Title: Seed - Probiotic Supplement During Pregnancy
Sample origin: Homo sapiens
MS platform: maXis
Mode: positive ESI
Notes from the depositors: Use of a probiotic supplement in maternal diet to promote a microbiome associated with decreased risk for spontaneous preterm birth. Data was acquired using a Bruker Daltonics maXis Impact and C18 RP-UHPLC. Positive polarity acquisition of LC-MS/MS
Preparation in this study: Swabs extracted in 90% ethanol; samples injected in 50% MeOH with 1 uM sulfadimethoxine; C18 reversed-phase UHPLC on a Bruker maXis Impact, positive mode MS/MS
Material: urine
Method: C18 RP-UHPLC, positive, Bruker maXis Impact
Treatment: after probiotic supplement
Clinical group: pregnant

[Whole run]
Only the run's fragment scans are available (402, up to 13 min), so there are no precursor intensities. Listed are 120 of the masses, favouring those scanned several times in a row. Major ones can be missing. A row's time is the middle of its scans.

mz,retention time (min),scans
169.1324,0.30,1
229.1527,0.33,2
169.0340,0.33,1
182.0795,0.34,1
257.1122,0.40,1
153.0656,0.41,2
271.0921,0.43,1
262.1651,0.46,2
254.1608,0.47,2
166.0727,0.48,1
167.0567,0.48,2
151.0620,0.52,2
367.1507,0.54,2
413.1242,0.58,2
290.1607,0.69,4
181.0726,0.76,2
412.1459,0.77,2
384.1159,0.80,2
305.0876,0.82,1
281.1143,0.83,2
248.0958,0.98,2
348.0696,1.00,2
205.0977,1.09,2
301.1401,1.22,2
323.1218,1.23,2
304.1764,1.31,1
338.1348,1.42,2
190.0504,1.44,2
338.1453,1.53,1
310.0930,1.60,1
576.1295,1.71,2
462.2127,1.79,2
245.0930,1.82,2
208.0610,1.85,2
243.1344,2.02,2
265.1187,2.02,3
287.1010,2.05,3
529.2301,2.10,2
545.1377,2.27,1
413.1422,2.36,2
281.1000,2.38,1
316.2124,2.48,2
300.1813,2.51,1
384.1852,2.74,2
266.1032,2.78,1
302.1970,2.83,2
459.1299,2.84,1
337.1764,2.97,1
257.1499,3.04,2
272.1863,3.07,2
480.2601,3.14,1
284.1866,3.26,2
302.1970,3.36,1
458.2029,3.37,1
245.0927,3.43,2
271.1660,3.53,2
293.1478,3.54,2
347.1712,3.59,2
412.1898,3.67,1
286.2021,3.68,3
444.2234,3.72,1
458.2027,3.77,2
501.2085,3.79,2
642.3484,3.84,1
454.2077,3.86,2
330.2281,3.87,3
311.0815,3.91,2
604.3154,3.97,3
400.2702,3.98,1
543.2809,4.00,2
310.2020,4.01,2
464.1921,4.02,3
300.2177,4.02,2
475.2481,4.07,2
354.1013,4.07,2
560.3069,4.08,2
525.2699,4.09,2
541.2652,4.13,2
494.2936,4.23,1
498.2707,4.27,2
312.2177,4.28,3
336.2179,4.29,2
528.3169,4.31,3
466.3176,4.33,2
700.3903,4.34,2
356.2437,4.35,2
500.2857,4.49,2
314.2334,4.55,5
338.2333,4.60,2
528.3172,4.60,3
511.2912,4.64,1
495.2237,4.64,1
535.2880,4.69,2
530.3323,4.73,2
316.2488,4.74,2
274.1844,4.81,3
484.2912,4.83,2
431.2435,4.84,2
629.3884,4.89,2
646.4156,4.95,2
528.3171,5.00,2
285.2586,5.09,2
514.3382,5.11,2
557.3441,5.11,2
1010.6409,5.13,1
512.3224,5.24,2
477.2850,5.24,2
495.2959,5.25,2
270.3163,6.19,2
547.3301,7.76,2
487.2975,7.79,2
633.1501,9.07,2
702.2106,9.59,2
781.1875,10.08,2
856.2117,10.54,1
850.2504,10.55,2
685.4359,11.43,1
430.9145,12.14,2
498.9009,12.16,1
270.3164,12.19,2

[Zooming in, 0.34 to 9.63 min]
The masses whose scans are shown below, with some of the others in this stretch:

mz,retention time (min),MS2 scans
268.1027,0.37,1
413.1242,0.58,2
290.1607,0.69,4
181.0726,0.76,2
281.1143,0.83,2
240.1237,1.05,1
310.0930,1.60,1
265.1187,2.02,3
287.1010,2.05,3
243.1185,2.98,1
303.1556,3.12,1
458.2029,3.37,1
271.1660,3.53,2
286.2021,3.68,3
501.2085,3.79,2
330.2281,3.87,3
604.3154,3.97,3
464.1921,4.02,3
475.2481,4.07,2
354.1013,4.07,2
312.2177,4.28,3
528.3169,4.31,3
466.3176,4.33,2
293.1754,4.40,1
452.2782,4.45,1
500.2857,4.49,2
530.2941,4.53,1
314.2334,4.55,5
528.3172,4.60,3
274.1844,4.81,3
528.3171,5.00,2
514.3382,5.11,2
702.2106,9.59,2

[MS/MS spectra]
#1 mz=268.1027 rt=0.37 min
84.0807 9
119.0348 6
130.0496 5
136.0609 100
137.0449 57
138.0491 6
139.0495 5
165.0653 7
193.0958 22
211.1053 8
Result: Mass differences fit C5H8O4 to 136.0609. No formula scored well. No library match.

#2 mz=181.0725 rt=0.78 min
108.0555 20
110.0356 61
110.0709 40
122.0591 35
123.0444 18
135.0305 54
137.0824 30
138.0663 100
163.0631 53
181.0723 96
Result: [M+H]+ of C7H8N4O2. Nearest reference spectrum Theobromine, Cn1cnc2c1c(=O)[nH]c(=O)n2C; the fit is partial, so an isomer is as likely.
Annotated peaks: 108.0555: C5H6N3+ | 110.0709: C5H8N3+ | 122.0591: C5H6N4+• | 137.0824: C6H9N4+ | 138.0663: C6H8N3O+ | 181.0723: C7H9N4O2+ (precursor)

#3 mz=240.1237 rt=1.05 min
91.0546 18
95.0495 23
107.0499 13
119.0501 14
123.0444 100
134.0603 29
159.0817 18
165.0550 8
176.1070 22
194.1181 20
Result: Likely formula C12H17NO4 ([M+H]+, ion C12H18NO4+). Confidence 0.82.
Chance of each structure for C12H17NO4 [M+H]+: CC(CO)NC(Cc1ccc(O)cc1)C(=O)O (0.25) | 3-(4-hydroxyphenyl)-2-(2-hydroxypropylamino)propanoic acid, CC(O)CNC(Cc1ccc(O)cc1)C(=O)O (0.04) | other (0.71)
Annotated peaks: 91.0546: C7H7+ | 95.0495: C6H7O+ | 107.0499: C7H7O+ | 119.0501: C8H7O+ | 123.0444: C7H7O2+ | 134.0603: C8H8NO+ | 159.0817: C11H11O+ | 165.0550: C9H9O3+ | 176.1070: C11H14NO+ | 194.1181: C11H16NO2+

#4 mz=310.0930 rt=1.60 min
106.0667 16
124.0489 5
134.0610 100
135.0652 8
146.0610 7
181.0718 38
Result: [M+H]+ of C14H15NO7; a weak lead is Indoxyl-beta-glucuronide, O=C(O)C1OC(Oc2c[nH]c3ccccc23)C(O)C(O)C1O or something close to it. Confidence 0.51.
Annotated peaks: 134.0610: C8H8NO+ | 146.0610: C9H8NO+

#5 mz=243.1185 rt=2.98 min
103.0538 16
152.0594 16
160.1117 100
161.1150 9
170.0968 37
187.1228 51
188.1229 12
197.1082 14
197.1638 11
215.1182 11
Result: No formula scored well. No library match.

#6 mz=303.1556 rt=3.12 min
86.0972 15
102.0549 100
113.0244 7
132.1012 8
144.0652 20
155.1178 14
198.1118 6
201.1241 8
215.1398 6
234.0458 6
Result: Likely formula C13H22N2O6 ([M+H]+, ion C13H23N2O6+). Confidence 0.86. Likely class: Carboxylic acids and derivatives.
Annotated peaks: 86.0972: C5H12N+ | 102.0549: C4H8NO2+ | 113.0244: C5H5O3+ | 132.1012: C6H14NO2+ | 144.0652: C6H10NO3+ | 155.1178: C8H15N2O+ | 201.1241: C9H17N2O3+ | 215.1398: C10H19N2O3+

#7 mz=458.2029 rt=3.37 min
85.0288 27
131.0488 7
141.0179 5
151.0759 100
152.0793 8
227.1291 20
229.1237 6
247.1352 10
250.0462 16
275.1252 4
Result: Tentative composition C21H32NO10+. Confidence 0.57.
Chance of each structure for C21H28O10 [M+NH4]+: gamma-CEHC glucuronide, Cc1c(OC2OC(C(=O)O)C(O)C(O)C2O)cc2c(c1C)OC(C)(CCC(=O)O)CC2 (0.14) | other (0.86)
Annotated peaks: 85.0288: C4H5O2+ | 131.0488: C9H7O+ | 141.0179: C6H5O4+ | 151.0759: C9H11O2+ | 227.1291: C12H19O4+ | 229.1237: C15H17O2+

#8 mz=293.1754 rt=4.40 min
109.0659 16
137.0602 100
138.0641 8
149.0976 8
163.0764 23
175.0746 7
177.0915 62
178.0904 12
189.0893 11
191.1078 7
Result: Candidate ion formulas, none certain: C17H25O4+, score 0.68. The first would be C17H24O4 as [M+H]+. If C17H25O4+: fragment formulas: 191.1078 C12H15O2+, 177.0915 C11H13O2+, 163.0764 C10H11O2+, 137.0602 C8H9O2+, 109.0659 C7H9O+. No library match.

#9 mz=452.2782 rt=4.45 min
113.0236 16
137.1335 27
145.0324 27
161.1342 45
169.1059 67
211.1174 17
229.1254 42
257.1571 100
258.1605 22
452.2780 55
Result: Small ions: 113.0236 C5H5O3+. No formula scored well. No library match.

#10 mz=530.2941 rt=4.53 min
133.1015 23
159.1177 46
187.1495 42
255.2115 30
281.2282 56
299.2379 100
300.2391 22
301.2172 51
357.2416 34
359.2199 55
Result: Small ions: 159.1177 C12H15+, 133.1015 C10H13+. No formula scored well. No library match.

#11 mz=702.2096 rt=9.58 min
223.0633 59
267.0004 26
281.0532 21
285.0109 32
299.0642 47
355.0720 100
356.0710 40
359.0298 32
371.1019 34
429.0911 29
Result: No formula scored well. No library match.

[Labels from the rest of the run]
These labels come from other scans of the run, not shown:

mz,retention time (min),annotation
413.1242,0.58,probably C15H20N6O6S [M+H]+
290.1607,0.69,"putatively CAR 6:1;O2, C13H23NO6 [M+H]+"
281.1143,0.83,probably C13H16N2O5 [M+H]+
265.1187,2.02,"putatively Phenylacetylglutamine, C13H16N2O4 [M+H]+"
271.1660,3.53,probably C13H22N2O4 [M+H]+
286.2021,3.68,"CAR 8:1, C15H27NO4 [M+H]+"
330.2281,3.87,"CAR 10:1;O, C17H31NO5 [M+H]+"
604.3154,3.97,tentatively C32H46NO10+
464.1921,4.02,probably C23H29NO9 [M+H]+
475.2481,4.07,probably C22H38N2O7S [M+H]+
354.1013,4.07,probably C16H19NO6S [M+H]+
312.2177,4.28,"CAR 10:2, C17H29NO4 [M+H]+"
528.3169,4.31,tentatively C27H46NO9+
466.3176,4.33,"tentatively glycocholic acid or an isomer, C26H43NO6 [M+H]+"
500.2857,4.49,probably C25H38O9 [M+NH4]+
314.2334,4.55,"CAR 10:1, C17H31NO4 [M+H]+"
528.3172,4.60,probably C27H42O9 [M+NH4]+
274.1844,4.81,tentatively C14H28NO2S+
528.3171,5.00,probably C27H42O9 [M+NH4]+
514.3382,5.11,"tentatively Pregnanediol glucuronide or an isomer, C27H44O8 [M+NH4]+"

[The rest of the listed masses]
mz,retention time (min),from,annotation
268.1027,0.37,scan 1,no label
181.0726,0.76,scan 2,"tentatively Theobromine or an isomer, C7H8N4O2 [M+H]+"
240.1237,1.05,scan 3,probably C12H17NO4 [M+H]+
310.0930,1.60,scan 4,"tentatively Indoxyl-beta-glucuronide or an isomer, C14H15NO7 [M+H]+"
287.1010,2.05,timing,probably [M+Na]+ of the molecule that gives 265.1187 (putatively Phenylacetylglutamine)
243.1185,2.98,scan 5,no label
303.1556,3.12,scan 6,probably C13H22N2O6 [M+H]+
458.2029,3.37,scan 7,tentatively C21H32NO10+
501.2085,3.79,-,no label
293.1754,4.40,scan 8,no label
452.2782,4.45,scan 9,no label
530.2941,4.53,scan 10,no label
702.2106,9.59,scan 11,no label

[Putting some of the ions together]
- At 2.02 min, 2 masses probably come from one molecule, putatively Phenylacetylglutamine (C13H16N2O4): 265.1187 [M+H]+ and 287.1010 [M+Na]+.